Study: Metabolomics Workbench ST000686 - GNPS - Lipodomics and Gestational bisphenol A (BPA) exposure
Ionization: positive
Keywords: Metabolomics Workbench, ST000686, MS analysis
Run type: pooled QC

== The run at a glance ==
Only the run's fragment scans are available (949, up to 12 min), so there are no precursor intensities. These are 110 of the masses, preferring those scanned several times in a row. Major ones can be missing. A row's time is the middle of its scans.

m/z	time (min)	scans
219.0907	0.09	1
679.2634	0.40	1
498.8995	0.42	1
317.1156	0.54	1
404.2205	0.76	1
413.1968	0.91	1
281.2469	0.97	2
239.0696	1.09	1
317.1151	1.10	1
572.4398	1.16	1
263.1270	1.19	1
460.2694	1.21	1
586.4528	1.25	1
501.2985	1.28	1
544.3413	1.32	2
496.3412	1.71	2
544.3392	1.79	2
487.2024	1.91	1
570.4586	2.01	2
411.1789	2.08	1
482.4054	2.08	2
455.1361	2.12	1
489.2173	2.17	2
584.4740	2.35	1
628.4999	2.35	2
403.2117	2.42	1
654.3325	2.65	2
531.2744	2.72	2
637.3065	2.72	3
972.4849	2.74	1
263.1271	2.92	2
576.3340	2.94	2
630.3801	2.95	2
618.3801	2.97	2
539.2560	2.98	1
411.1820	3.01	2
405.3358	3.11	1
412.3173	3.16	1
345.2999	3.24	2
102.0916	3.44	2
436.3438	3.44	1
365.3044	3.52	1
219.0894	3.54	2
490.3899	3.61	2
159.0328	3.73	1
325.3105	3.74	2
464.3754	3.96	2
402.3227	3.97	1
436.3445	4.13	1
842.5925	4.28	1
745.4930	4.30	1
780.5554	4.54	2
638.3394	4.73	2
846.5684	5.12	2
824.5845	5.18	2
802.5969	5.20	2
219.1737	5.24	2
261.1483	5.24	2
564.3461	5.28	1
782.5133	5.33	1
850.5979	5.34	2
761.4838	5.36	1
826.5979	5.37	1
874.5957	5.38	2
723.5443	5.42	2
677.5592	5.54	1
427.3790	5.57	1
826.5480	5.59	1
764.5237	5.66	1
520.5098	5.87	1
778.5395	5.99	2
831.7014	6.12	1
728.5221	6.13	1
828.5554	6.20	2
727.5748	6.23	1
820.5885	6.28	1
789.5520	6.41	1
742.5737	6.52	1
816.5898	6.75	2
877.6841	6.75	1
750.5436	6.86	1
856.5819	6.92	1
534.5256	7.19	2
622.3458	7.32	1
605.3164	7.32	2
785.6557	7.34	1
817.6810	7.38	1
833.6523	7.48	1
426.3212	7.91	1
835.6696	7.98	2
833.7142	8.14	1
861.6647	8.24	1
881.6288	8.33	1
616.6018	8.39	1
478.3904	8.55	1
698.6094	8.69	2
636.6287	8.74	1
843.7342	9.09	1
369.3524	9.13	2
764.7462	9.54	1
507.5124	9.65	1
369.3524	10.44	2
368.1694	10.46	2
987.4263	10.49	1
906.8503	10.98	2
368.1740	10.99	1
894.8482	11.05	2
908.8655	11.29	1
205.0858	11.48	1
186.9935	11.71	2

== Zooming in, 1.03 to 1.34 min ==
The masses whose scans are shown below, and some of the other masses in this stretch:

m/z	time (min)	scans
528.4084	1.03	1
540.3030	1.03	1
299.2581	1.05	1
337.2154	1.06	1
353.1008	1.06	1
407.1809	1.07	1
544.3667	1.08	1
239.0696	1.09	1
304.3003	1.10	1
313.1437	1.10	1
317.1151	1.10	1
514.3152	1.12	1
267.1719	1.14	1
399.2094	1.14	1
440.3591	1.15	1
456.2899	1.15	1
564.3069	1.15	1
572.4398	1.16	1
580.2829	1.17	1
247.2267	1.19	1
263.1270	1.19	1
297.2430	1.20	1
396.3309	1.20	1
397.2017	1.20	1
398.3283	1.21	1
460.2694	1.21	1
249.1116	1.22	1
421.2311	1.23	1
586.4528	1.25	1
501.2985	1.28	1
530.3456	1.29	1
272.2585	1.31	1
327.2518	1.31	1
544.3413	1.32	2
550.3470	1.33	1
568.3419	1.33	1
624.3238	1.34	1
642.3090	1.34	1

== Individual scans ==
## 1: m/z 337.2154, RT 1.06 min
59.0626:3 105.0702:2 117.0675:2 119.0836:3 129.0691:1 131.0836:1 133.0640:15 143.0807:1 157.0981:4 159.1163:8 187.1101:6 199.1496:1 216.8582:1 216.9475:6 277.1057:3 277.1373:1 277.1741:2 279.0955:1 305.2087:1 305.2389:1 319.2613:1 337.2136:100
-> Ion formula probably C18H34KO3+. Another ion of the same compound would help confirm this.

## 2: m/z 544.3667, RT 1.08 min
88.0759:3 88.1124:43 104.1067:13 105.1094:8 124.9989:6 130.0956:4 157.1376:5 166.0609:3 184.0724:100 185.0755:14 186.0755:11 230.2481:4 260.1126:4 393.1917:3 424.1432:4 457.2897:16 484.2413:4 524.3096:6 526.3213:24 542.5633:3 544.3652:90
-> Fragments with one fitting formula: 104.1067 C5H14NO+, 88.1124 C5H14N+.

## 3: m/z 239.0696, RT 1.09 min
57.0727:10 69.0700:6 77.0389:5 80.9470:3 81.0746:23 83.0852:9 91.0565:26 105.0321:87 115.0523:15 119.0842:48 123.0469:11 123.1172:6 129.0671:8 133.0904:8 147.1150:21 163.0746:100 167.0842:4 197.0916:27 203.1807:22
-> Ion formula probably C15H11O3+. This scan alone may not settle the call.

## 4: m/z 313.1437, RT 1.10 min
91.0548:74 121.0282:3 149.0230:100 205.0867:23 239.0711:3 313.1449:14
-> [M+H]+ of C19H20O4; probably Benzyl butyl phthalate, CCCCOC(=O)c1ccccc1C(=O)OCc1ccccc1 or a near isomer.
Annotated peaks:
- 91.0548: C7H7+
- 149.0230: C8H5O3+
- 205.0867: C12H13O3+
- 313.1449: C19H21O4+ (precursor)
Candidates for C19H20O4 [M+H]+, with the chance of each:
- Benzyl butyl phthalate, CCCCOC(=O)c1ccccc1C(=O)OCc1ccccc1, p=0.48
- not listed, p=0.52

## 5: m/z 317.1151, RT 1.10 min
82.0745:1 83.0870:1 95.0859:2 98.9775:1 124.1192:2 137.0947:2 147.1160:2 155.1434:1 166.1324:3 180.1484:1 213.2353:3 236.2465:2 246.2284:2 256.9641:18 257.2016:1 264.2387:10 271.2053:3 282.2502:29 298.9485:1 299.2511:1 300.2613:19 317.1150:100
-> Ion formula probably C16H22KO4+. This spectrum alone may not be enough to confirm it.

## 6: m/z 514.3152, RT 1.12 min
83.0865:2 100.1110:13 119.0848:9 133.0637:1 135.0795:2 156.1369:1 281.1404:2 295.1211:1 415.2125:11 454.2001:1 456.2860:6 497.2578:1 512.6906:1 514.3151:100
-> Fragments with one fitting formula: 100.1110 C6H14N+, 83.0865 C6H11+. Ranked ion formulas (unconfirmed): C30H44NO6+ 0.13.

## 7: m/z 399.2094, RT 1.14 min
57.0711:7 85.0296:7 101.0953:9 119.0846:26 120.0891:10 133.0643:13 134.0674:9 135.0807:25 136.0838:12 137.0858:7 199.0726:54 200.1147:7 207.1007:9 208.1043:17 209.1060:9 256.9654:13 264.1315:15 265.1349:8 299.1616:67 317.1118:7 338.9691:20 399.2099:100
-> Fragments with one fitting formula: 85.0296 C4H5O2+, 57.0711 C4H9+.

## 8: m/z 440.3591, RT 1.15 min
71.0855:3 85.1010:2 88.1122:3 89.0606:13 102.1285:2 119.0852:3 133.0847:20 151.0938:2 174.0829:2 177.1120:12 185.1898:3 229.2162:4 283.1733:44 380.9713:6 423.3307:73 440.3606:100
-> [M+NH4]+ of C22H46O7; a weak lead is CCCCCCCCCCOCCOCCOCCOCCOCCOCCO or something close to it.
Annotated peaks:
- 71.0855: C5H11+
- 89.0606: C4H9O2+
- 133.0847: C6H13O3+
- 177.1120: C8H17O4+
- 185.1898: C12H25O+
- 229.2162: C14H29O2+
- 283.1733: C12H27O7+
- 423.3307: C22H47O7+ (loss of NH3)
- 440.3606: C22H50NO7+ (precursor)

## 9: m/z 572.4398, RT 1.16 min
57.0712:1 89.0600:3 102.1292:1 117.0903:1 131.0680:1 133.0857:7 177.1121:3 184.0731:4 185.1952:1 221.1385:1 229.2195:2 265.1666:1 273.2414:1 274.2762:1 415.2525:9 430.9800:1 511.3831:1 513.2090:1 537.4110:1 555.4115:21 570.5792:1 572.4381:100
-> Likely formula C28H58O10 ([M+NH4]+, ion C28H62NO10+).
Annotated peaks:
- 89.0600: C4H9O2+
- 117.0903: C6H13O2+
- 133.0857: C6H13O3+
- 177.1121: C8H17O4+
- 221.1385: C10H21O5+
- 273.2414: C16H33O3+
- 274.2762: C16H36NO2+
- 415.2525: C18H39O10+
- 511.3831: C26H55O9+ (loss of C2H7NO)
- 555.4115: C28H59O10+ (loss of NH3)
- 572.4381: C28H62NO10+ (precursor)
Candidates for C28H58O10 [M+NH4]+, with the chance of each:
- CCCCCCCCCCOCCOCCOCCOCCOCCOCCOCCOCCOCCO, p=0.52
- CC(C)CCCCCCCOCCOCCOCCOCCOCCOCCOCCOCCOCCO, p=0.06
- not listed, p=0.42

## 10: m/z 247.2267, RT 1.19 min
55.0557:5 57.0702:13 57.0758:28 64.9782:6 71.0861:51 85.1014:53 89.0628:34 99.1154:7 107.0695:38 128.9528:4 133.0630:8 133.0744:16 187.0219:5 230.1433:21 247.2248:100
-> [M+H]+ of C14H30O3; a weak lead is 2-(2-decoxyethoxy)ethanol, CCCCCCCCCCOCCOCCO or something close to it. Likely class: Organooxygen compounds.
Annotated peaks:
- 55.0557: C4H7+
- 57.0702: C4H9+
- 71.0861: C5H11+
- 85.1014: C6H13+
- 99.1154: C7H15+
- 107.0695: C4H11O3+
- 247.2248: C14H31O3+ (precursor)

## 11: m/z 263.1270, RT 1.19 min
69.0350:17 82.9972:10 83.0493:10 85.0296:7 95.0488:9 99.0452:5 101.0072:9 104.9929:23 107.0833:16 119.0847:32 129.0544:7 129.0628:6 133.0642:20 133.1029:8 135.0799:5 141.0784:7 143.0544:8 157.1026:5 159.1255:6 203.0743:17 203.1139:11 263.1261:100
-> Ion formula C15H19O4+; adduct and structure open. This scan alone may not settle the call.

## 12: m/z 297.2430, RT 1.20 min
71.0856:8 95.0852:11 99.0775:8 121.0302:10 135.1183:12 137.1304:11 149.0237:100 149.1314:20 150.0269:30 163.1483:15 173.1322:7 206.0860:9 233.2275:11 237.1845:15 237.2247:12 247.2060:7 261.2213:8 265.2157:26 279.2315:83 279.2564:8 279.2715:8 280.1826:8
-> Ion formula C18H33O3+; adduct and structure open.
Annotated peaks:
- 71.0856: C5H11+
- 95.0852: C7H11+
- 149.1314: C11H17+
- 163.1483: C12H19+
- 233.2275: C17H29+ (loss of CH2O2 + H2O)
- 237.1845: C15H25O2+ (loss of C3H8O)
- 247.2060: C17H27O+
- 261.2213: C18H29O+ (loss of 2 H2O)
- 265.2157: C17H29O2+ (loss of CH4O)
- 279.2315: C18H31O2+ (loss of H2O)

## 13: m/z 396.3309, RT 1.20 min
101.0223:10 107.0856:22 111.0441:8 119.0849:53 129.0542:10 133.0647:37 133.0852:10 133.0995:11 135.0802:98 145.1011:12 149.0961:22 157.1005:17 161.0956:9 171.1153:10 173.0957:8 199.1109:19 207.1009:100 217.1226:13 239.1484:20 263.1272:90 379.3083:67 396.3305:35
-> Likely formula C20H42O6 ([M+NH4]+, ion C20H46NO6+).
Annotated peaks:
- 101.0223: C4H5O3+
- 107.0856: C8H11+
- 111.0441: C6H7O2+
- 119.0849: C9H11+
- 129.0542: C6H9O3+
- 133.0647: C9H9O+
- 133.0852: C6H13O3+
- 135.0802: C9H11O+
- 145.1011: C11H13+
- 149.0961: C10H13O+
- 157.1005: C12H13+
- 161.0956: C11H13O+
- 171.1153: C13H15+
- 239.1484: C10H23O6+
- 379.3083: C20H43O6+ (loss of NH3)
- 396.3305: C20H46NO6+ (precursor)
Candidates for C20H42O6 [M+NH4]+, with the chance of each:
- 2-[2-[2-[2-(2-decoxyethoxy)ethoxy]ethoxy]ethoxy]ethanol, CCCCCCCCCCOCCOCCOCCOCCOCCO, p=0.47
- not listed, p=0.53

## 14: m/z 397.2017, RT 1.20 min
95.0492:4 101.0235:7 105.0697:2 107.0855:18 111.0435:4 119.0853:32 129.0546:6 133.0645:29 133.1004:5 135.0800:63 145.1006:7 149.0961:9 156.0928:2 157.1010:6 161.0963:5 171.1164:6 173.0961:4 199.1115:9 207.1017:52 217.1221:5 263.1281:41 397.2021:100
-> Ion formula probably C24H29O5+.
Annotated peaks:
- 95.0492: C6H7O+
- 101.0235: C4H5O3+
- 107.0855: C8H11+
- 111.0435: C6H7O2+
- 119.0853: C9H11+
- 129.0546: C6H9O3+
- 133.0645: C9H9O+
- 133.1004: C10H13+
- 135.0800: C9H11O+
- 145.1006: C11H13+
- 149.0961: C10H13O+
- 157.1010: C12H13+
- 161.0963: C11H13O+
- 171.1164: C13H15+
- 173.0961: C12H13O+
- 199.1115: C14H15O+
- 207.1017: C12H15O3+
- 217.1221: C14H17O2+
- 263.1281: C15H19O4+
- 397.2021: C24H29O5+ (precursor)
Candidates for C24H30O6 [M+H-H2O]+, with the chance of each:
- Dimethyldibenzylidene sorbitol, Cc1ccc(C2OC3COC(c4ccc(C)c(C)c4)OC3C(C(O)CO)O2)cc1C, p=0.10
- Cc1cc(C)cc(C2OC3COC(c4cc(C)cc(C)c4)OC3C(C(O)CO)O2)c1, p=0.03
- not listed, p=0.87

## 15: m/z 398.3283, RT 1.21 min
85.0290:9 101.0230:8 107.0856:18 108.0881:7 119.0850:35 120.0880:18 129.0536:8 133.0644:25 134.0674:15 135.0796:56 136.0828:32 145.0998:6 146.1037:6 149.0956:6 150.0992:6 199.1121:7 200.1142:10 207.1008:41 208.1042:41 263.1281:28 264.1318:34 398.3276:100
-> Ion formula probably C23H44NO4+.
Annotated peaks:
- 85.0290: C4H5O2+
- 101.0230: C4H5O3+
- 107.0856: C8H11+
- 119.0850: C9H11+
- 129.0536: C6H9O3+
- 133.0644: C9H9O+
- 135.0796: C9H11O+
- 145.0998: C11H13+
- 149.0956: C10H13O+
- 199.1121: C14H15O+
- 207.1008: C12H15O3+
- 398.3276: C23H44NO4+ (precursor)

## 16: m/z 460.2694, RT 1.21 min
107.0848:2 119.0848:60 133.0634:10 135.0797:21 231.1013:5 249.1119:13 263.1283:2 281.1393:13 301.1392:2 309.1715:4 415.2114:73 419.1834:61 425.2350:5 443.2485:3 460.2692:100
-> Ion formula probably C26H38NO6+. This scan alone may not settle the call.
Annotated peaks:
- 119.0848: C9H11+
- 133.0634: C9H9O+
- 135.0797: C9H11O+
- 231.1013: C14H15O3+
- 249.1119: C14H17O4+
- 281.1393: C15H21O5+
- 309.1715: C17H25O5+
- 415.2114: C24H31O6+ (loss of C2H7N)
- 425.2350: C26H33O5+ (loss of H2O + NH3)
- 460.2692: C26H38NO6+ (precursor)

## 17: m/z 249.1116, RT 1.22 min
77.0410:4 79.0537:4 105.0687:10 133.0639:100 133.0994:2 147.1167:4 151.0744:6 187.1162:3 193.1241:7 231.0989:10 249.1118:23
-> Ion formula C14H17O4+; adduct and structure open.
Annotated peaks:
- 79.0537: C6H7+
- 105.0687: C8H9+
- 133.0639: C9H9O+
- 147.1167: C11H15+
- 151.0744: C9H11O2+ (loss of C5H6O2)
- 249.1118: C14H17O4+ (precursor)

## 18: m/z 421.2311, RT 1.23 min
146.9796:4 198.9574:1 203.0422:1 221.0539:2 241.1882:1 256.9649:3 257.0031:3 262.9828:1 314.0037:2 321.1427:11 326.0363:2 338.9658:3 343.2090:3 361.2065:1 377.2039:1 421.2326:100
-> [M+Na]+ of C18H39O7P; probably Tri(butoxyethyl)phosphate, CCCCOCCOP(=O)(OCCOCCCC)OCCOCCCC or a near isomer.

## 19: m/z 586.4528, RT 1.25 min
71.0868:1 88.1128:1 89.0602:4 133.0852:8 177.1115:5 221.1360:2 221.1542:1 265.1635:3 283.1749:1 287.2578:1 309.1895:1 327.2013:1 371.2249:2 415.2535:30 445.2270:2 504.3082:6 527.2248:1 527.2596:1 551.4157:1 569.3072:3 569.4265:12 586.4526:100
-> Likely formula C29H60O10 ([M+NH4]+, ion C29H64NO10+).
Annotated peaks:
- 89.0602: C4H9O2+
- 133.0852: C6H13O3+
- 177.1115: C8H17O4+
- 265.1635: C12H25O6+
- 309.1895: C14H29O7+
- 371.2249: C16H35O9+
- 415.2535: C18H39O10+
- 569.4265: C29H61O10+ (loss of NH3)
- 586.4526: C29H64NO10+ (precursor)
Candidates for C29H60O10 [M+NH4]+, with the chance of each:
- CCCCCCCCCCCOCCOCCOCCOCCOCCOCCOCCOCCOCCO, p=0.24
- CCCCCCCCCC(C)OCCOCCOCCOCCOCCOCCOCCOCCOCCO (in silico), p=0.05
- not listed, p=0.71

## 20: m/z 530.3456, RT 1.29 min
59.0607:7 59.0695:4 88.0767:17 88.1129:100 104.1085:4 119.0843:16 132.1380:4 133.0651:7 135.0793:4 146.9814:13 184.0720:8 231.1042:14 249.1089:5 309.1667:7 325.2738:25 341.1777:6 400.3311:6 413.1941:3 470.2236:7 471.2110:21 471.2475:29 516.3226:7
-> Fragments with one fitting formula: 88.1129 C5H14N+, 88.0767 C4H10NO+, 59.0607 C2H7N2+.

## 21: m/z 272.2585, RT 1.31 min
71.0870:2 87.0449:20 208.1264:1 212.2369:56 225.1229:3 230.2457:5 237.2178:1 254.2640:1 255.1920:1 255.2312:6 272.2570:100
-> Ion formula C16H34NO2+; adduct and structure open.
Annotated peaks:
- 87.0449: C4H7O2+
- 212.2369: C14H30N+ (loss of C2H4O2)
- 230.2457: C14H32NO+ (loss of C2H2O)
- 255.2312: C16H31O2+ (loss of NH3)
- 272.2570: C16H34NO2+ (precursor)

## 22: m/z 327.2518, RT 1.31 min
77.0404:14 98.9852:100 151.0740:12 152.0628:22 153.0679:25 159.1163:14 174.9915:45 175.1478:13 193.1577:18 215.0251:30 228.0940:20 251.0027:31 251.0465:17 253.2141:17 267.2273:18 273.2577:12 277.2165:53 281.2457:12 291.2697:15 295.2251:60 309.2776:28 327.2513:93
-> Ion formula probably C19H35O4+. This scan alone may not settle the call.

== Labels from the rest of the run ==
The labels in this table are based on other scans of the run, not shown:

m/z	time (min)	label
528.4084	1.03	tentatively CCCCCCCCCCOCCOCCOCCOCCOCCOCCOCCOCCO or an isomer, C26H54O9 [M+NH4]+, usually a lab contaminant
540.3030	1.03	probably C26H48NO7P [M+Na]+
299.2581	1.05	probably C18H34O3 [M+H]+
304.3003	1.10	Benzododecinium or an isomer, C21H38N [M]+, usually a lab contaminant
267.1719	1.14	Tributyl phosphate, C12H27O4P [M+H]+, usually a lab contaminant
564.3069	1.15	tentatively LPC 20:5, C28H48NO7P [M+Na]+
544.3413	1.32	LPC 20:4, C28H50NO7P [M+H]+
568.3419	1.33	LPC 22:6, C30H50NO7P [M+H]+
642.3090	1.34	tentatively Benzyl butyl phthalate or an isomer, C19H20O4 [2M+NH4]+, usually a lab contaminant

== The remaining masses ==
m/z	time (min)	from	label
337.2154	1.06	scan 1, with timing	probably [M+K]+ of the molecule that gives 299.2581 (C18H34O3)
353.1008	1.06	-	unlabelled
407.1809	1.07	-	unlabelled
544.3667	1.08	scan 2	unlabelled
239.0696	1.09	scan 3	tentatively C15H11O3+
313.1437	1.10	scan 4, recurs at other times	likely Benzyl butyl phthalate or an isomer, C19H20O4 [M+H]+, usually a lab contaminant (perhaps background, or a peak's tail)
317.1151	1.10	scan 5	tentatively C16H22KO4+
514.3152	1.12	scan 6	unlabelled
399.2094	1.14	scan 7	unlabelled
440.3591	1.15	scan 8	tentatively CCCCCCCCCCOCCOCCOCCOCCOCCOCCO or an isomer, C22H46O7 [M+NH4]+, usually a lab contaminant
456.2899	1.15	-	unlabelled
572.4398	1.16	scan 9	probably C28H58O10 [M+NH4]+
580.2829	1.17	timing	probably [M+K]+ of the molecule that gives 564.3069 (tentatively LPC 20:5)
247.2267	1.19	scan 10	tentatively 2-(2-decoxyethoxy)ethanol or an isomer, C14H30O3 [M+H]+, usually a lab contaminant
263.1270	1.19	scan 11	probably C15H19O4+
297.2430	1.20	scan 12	C18H33O3+
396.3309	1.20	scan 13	probably C20H42O6 [M+NH4]+
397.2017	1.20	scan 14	tentatively C24H29O5+
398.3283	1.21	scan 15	tentatively C23H44NO4+
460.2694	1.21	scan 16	tentatively C26H38NO6+
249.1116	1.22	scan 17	C14H17O4+
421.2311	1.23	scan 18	likely Tri(butoxyethyl)phosphate or an isomer, C18H39O7P [M+Na]+, usually a lab contaminant
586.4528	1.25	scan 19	probably C29H60O10 [M+NH4]+
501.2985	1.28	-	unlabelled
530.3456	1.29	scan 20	unlabelled
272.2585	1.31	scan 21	C16H34NO2+
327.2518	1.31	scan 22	tentatively C19H35O4+
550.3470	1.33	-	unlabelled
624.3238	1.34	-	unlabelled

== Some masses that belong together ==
- At 1.05 min, 2 masses probably come from one molecule, C18H34O3: 299.2581 [M+H]+ and 337.2154 [M+K]+.
- At 1.15 min, 2 masses probably come from one molecule, tentatively LPC 20:5 (C28H48NO7P): 564.3069 [M+Na]+ and 580.2829 [M+K]+.